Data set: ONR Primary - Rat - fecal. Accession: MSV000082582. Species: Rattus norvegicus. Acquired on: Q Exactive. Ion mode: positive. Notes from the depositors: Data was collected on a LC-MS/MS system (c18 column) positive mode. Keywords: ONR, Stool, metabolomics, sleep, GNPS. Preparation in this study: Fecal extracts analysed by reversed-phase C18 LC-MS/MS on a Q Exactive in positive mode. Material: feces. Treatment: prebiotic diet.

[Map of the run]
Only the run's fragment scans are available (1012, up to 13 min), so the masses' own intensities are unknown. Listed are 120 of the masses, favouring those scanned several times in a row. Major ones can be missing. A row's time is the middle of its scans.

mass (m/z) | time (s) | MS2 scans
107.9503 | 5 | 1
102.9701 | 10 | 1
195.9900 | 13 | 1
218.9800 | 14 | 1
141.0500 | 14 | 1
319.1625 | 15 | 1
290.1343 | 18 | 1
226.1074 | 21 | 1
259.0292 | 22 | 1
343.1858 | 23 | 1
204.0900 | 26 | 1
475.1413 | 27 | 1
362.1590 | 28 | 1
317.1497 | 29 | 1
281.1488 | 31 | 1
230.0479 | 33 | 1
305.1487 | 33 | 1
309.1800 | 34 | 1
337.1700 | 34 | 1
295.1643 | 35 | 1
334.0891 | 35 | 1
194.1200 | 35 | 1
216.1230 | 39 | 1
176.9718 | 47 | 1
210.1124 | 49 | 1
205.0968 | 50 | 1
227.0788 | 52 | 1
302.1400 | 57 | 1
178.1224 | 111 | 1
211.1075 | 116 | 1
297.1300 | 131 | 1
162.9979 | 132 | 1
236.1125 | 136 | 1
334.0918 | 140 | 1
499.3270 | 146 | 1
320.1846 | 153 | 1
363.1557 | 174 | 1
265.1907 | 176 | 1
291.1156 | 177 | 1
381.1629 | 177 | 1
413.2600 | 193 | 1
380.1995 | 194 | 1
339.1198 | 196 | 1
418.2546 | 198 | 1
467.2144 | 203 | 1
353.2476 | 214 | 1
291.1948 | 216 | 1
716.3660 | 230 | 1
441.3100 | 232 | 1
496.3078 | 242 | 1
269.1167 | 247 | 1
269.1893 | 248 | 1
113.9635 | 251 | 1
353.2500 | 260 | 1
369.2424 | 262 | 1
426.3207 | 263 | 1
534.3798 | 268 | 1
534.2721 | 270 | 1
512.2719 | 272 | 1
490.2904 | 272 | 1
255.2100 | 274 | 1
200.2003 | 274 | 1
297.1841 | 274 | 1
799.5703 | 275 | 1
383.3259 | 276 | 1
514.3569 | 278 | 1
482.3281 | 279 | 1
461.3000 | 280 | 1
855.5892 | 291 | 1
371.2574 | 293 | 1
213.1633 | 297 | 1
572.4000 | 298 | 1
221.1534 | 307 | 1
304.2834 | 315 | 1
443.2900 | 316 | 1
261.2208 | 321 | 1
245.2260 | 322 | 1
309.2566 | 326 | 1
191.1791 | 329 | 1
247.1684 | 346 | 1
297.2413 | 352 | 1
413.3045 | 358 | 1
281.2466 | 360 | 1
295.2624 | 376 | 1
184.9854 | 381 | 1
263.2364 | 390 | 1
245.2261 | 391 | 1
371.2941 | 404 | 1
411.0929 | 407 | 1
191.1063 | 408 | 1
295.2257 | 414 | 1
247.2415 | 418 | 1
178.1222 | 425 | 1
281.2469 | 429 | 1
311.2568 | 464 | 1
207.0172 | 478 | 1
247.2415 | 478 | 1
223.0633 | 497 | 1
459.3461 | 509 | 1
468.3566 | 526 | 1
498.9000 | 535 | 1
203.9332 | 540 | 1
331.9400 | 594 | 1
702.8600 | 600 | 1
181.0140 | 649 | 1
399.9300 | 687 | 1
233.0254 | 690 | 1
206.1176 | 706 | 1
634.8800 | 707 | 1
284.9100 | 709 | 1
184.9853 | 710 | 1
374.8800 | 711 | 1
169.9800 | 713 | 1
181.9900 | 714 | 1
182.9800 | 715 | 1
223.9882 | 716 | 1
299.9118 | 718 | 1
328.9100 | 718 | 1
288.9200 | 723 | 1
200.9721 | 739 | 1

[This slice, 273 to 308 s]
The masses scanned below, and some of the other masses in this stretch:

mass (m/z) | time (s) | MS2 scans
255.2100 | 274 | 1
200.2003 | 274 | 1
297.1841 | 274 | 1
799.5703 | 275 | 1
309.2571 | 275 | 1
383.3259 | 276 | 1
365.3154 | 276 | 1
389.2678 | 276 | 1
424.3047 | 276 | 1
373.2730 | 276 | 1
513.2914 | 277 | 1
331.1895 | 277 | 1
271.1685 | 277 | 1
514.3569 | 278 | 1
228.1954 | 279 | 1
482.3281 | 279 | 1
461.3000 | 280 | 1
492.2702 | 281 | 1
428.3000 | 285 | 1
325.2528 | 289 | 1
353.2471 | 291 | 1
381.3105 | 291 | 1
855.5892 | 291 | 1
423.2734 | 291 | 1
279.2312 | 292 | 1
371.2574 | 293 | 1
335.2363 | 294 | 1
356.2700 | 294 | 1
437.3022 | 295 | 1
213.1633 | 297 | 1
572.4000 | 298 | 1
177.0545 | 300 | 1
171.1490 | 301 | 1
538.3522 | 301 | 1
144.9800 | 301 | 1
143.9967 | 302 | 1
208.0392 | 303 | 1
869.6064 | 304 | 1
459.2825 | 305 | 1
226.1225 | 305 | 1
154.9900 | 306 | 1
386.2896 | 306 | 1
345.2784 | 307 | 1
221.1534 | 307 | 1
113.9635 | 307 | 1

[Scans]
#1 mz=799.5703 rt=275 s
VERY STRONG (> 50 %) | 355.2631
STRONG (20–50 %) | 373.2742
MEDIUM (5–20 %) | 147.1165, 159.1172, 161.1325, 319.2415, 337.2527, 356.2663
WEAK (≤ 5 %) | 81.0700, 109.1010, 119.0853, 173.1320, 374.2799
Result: The ion is C48H79O9+. Another ion of the same compound would help confirm this.
Peaks: m/z 81.0700 C6H9+; m/z 109.1010 C8H13+; m/z 119.0853 C9H11+; m/z 147.1165 C11H15+; m/z 159.1172 C12H15+; m/z 161.1325 C12H17+; m/z 173.1320 C13H17+; m/z 319.2415 C24H31+; m/z 337.2527 C24H33O+; m/z 355.2631 C24H35O2+; m/z 373.2742 C24H37O3+

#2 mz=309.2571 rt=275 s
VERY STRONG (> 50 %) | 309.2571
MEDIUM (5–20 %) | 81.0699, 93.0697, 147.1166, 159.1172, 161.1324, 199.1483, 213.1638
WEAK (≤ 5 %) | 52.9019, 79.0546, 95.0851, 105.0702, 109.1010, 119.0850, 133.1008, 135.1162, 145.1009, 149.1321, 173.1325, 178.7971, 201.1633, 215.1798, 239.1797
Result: The ion is C23H33+. Another ion of the same compound would help confirm this.
Peaks: m/z 79.0546 C6H7+; m/z 81.0699 C6H9+; m/z 93.0697 C7H9+; m/z 95.0851 C7H11+; m/z 105.0702 C8H9+; m/z 109.1010 C8H13+; m/z 119.0850 C9H11+; m/z 133.1008 C10H13+; m/z 135.1162 C10H15+; m/z 145.1009 C11H13+; m/z 147.1166 C11H15+; m/z 149.1321 C11H17+; m/z 159.1172 C12H15+; m/z 161.1324 C12H17+; m/z 173.1325 C13H17+; m/z 199.1483 C15H19+; m/z 201.1633 C15H21+; m/z 213.1638 C16H21+ loss of C7H12; m/z 215.1798 C16H23+ loss of C7H10; m/z 239.1797 C18H23+ loss of C5H10; m/z 309.2571 precursor

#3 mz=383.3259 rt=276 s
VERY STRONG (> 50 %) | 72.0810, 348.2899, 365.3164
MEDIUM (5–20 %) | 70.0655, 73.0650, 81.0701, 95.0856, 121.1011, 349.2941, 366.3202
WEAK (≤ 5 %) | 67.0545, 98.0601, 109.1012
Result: C22H43N2O3+; most likely C22H42N2O3 as [M+H]+. No structure assigned.
Peaks: m/z 67.0545 C5H7+; m/z 70.0655 C4H8N+; m/z 72.0810 C4H10N+; m/z 73.0650 C4H9O+; m/z 81.0701 C6H9+; m/z 95.0856 C7H11+; m/z 98.0601 C5H8NO+; m/z 109.1012 C8H13+; m/z 121.1011 C9H13+; m/z 348.2899 C22H38NO2+ loss of H2O + NH3; m/z 365.3164 C22H41N2O2+ loss of H2O

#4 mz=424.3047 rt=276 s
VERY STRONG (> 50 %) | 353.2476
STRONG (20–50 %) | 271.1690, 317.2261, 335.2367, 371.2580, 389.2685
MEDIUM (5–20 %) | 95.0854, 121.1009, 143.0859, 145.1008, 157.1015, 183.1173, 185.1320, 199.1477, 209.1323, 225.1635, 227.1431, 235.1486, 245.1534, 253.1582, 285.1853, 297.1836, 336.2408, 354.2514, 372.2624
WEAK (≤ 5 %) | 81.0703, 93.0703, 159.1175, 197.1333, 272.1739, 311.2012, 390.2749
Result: Tentatively 7-Ketodeoxycholic acid, CC(CCC(=O)O)C1CCC2C3C(=O)CC4CC(O)CCC4(C)C3CC(O)C12C (C24H38O5, [M+NH4]+).
Peaks: m/z 81.0703 C6H9+; m/z 93.0703 C7H9+; m/z 95.0854 C7H11+; m/z 121.1009 C9H13+; m/z 143.0859 C11H11+; m/z 145.1008 C11H13+; m/z 157.1015 C12H13+; m/z 159.1175 C12H15+; m/z 183.1173 C14H15+; m/z 185.1320 C14H17+; m/z 197.1333 C15H17+; m/z 199.1477 C15H19+; m/z 209.1323 C16H17+; m/z 225.1635 C17H21+; m/z 227.1431 C16H19O+; m/z 311.2012 C21H27O2+; m/z 335.2367 C24H31O+; m/z 353.2476 C24H33O2+; m/z 371.2580 C24H35O3+ loss of 2 H2O + NH3; m/z 389.2685 C24H37O4+ loss of H2O + NH3
Candidates for C24H38O5 [M+NH4]+, with the chance of each: 7-Ketodeoxycholic acid, CC(CCC(=O)O)C1CCC2C3C(=O)CC4CC(O)CCC4(C)C3CC(O)C12C (67%); not listed (33%)

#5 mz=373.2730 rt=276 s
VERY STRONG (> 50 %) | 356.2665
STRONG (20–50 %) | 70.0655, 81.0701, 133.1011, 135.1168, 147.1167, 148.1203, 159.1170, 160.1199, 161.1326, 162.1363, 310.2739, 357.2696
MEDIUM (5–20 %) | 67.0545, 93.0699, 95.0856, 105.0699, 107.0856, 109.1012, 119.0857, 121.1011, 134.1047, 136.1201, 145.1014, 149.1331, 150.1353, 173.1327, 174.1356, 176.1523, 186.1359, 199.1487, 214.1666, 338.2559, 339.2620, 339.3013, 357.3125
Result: Low-mass fragments fit 173.1327 C13H17+, 161.1326 C12H17+, 159.1170 C12H15+, 149.1331 C11H17+, 147.1167 C11H15+, 145.1014 C11H13+, 135.1168 C10H15+, 133.1011 C10H13+, 121.1011 C9H13+, 119.0857 C9H11+, 109.1012 C8H13+, 107.0856 C8H11+, 105.0699 C8H9+, 95.0856 C7H11+, 93.0699 C7H9+, 81.0701 C6H9+, 70.0655 C4H8N+, 67.0545 C5H7+. No confident formula. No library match.

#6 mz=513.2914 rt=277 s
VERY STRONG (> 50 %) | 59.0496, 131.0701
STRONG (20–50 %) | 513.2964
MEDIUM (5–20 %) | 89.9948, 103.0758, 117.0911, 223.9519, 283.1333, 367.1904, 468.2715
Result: Ion formula probably C27H42N2NaO6+. Another ion of the same compound would help confirm this.
Peaks: m/z 59.0496 C3H7O+; m/z 89.9948 C3HNNaO+; m/z 103.0758 C5H11O2+; m/z 117.0911 C6H13O2+; m/z 131.0701 C6H11O3+; m/z 283.1333 C18H19O3+; m/z 468.2715 C26H39NNaO5+ loss of CH3NO; m/z 513.2964 precursor

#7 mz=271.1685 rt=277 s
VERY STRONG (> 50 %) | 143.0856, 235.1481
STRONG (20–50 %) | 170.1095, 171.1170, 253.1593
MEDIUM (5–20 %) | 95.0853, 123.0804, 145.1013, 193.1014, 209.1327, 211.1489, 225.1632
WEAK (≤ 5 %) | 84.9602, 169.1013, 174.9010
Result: The ion is C18H23O2+.
Peaks: m/z 95.0853 C7H11+; m/z 123.0804 C8H11O+; m/z 143.0856 C11H11+; m/z 145.1013 C11H13+; m/z 169.1013 C13H13+; m/z 170.1095 C13H14+•; m/z 171.1170 C13H15+; m/z 193.1014 C15H13+; m/z 209.1327 C16H17+ loss of C2H6O2; m/z 211.1489 C16H19+ loss of C2H4O2; m/z 225.1632 C17H21+ loss of CH2O2; m/z 235.1481 C18H19+ loss of 2 H2O; m/z 253.1593 C18H21O+ loss of H2O

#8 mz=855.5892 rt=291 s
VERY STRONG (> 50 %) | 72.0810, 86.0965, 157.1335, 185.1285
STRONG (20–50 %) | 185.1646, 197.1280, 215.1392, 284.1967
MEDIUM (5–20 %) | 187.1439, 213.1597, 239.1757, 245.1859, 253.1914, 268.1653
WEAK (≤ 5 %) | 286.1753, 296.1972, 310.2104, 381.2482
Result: Low-mass fragments fit 157.1335 C8H17N2O+, 86.0965 C5H12N+, 72.0810 C4H10N+. No confident formula. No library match.

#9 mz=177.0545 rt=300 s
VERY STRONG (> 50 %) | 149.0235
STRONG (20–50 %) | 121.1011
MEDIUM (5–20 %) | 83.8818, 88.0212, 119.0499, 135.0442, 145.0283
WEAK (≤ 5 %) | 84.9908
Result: [M+H-H2O]+ of C10H10O4, probably Monoethyl phthalate, CCOC(=O)c1ccccc1C(=O)O.
Peaks: m/z 119.0499 C8H7O+ loss of C2H2O2; m/z 135.0442 C8H7O2+ loss of C2H2O; m/z 145.0283 C9H5O2+ loss of CH4O; m/z 149.0235 C8H5O3+ loss of C2H4
Candidates for C10H10O4 [M+H-H2O]+, with the chance of each: Monoethyl phthalate, CCOC(=O)c1ccccc1C(=O)O (71%); not listed (29%)

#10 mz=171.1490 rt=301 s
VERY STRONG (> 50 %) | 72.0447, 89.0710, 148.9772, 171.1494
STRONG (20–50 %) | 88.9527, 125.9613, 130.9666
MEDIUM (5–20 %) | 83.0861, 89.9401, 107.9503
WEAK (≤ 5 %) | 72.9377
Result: Ion formula probably C9H19N2O+.

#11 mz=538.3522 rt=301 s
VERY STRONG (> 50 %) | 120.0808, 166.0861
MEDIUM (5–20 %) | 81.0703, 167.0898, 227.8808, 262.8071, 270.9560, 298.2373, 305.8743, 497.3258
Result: [M+H]+ of C33H47NO5; a weak lead is 7-oxophenylalaninolithocholic acid, CC(CCC(=O)NC(Cc1ccccc1)C(=O)O)C1CCC2C3C(=O)CC4CC(O)CCC4(C)C3CCC12C or something close to it. Class: Steroids and steroid derivatives.
Peaks: m/z 81.0703 C6H9+; m/z 120.0808 C8H10N+; m/z 166.0861 C9H12NO2+; m/z 298.2373 C17H32NO3+; m/z 497.3258 C31H45O5+ loss of C2H3N
Candidates for C33H47NO5 [M+H]+, with the chance of each: 7-oxophenylalaninolithocholic acid, CC(CCC(=O)NC(Cc1ccccc1)C(=O)O)C1CCC2C3C(=O)CC4CC(O)CCC4(C)C3CCC12C (10%); not listed (90%)

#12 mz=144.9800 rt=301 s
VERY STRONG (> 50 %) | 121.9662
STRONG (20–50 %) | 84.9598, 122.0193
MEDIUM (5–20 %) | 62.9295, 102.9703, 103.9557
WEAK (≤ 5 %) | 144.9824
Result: Reads as inorganic or metal-containing ion.

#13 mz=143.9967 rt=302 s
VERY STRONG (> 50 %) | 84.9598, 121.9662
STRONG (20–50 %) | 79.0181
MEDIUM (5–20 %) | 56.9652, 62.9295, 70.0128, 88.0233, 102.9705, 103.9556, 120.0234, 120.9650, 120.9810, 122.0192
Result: Reads as inorganic or metal-containing ion. A better scan would help confirm this.

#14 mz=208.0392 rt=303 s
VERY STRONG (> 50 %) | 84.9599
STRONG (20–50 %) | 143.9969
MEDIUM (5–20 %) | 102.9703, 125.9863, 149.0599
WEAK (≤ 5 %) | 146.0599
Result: Reads as calcium adduct ion (CaC7H10N3O2+).

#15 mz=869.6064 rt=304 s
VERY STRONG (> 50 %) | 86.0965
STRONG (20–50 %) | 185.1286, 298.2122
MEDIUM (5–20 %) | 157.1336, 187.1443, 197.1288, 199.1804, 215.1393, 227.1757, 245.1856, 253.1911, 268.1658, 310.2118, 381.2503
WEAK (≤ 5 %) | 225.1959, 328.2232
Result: Low-mass fragments fit 157.1336 C8H17N2O+, 86.0965 C5H12N+. No confident formula. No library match.

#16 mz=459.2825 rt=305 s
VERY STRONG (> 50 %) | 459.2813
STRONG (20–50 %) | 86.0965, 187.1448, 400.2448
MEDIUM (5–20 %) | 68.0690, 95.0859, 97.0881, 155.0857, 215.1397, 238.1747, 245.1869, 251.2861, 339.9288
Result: Low-mass fragments fit 155.0857 C12H11+, 95.0859 C7H11+, 86.0965 C5H12N+. No confident formula. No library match.

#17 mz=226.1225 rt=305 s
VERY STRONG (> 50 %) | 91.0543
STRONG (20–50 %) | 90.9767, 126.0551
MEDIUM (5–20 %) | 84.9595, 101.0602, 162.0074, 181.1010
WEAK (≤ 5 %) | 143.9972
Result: Ion formula probably C15H16NO+. A better scan would help confirm this.
Peaks: m/z 91.0543 C7H7+; m/z 181.1010 C14H13+ loss of CH3NO

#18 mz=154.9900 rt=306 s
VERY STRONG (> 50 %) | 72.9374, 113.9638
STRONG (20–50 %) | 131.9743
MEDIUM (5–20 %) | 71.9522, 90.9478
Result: Reads as inorganic or metal-containing ion.

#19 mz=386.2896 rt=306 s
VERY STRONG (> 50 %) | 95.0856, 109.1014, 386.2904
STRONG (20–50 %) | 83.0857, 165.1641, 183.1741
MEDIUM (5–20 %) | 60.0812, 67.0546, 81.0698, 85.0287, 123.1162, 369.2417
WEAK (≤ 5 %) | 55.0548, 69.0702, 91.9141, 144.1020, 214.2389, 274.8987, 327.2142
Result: The ion is C21H40NO5+.
Peaks: m/z 55.0548 C4H7+; m/z 60.0812 C3H10N+; m/z 67.0546 C5H7+; m/z 69.0702 C5H9+; m/z 81.0698 C6H9+; m/z 83.0857 C6H11+; m/z 85.0287 C4H5O2+; m/z 95.0856 C7H11+; m/z 109.1014 C8H13+; m/z 123.1162 C9H15+; m/z 144.1020 C7H14NO2+; m/z 165.1641 C12H21+; m/z 183.1741 C12H23O+; m/z 386.2904 precursor

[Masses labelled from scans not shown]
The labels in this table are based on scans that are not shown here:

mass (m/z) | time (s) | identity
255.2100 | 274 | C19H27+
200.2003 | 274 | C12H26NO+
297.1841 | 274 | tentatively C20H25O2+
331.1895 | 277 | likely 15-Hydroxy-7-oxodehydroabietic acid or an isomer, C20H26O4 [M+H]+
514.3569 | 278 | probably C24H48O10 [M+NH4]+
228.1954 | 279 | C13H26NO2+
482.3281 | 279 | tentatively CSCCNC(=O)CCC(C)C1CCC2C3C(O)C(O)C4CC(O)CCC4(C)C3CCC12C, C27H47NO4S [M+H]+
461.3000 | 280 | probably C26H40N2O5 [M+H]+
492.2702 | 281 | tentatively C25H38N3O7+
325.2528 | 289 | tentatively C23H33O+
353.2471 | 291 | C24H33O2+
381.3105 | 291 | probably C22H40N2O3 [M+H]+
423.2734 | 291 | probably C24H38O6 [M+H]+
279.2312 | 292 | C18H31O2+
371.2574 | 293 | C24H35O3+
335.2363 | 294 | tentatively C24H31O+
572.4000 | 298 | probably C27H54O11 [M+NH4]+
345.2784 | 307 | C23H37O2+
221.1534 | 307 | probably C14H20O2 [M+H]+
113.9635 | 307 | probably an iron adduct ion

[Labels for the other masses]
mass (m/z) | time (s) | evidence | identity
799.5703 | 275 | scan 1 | probably C48H79O9+
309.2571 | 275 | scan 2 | probably C23H33+
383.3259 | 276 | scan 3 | probably C22H42N2O3 [M+H]+
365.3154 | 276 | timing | probably [M+H-H2O]+ of the molecule that gives 383.3259 (C22H42N2O3)
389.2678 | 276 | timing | probably [M+H-H2O]+ of the molecule that gives 424.3047 (tentatively 7-Ketodeoxycholic acid)
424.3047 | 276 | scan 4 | tentatively 7-Ketodeoxycholic acid, C24H38O5 [M+NH4]+
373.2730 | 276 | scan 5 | not assigned
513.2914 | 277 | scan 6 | tentatively C27H42N2NaO6+
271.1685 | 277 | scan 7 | C18H23O2+
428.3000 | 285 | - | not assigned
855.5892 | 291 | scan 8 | not assigned
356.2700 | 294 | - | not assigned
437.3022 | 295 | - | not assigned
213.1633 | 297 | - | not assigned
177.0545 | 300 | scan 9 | likely Monoethyl phthalate, C10H10O4 [M+H-H2O]+, usually a lab contaminant
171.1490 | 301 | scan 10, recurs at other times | tentatively C9H19N2O+ (perhaps background, or a peak's tail)
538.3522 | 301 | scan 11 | tentatively 7-oxophenylalaninolithocholic acid or an isomer, C33H47NO5 [M+H]+
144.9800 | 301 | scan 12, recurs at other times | probably an inorganic or metal-containing ion (perhaps background, or a peak's tail)
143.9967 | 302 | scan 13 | probably an inorganic or metal-containing ion
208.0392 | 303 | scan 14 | probably a calcium adduct ion
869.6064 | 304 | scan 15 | not assigned
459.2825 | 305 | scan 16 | not assigned
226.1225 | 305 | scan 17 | tentatively C15H16NO+
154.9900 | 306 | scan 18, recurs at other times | probably an inorganic or metal-containing ion (perhaps background, or a peak's tail)
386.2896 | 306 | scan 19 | C21H40NO5+

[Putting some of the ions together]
- At 276 s, 2 masses probably come from one molecule, C22H42N2O3: 383.3259 [M+H]+ and 365.3154 [M+H-H2O]+.
- At 276 s, 2 masses probably come from one molecule, tentatively 7-Ketodeoxycholic acid (C24H38O5): 424.3047 [M+NH4]+ and 389.2678 [M+H-H2O]+.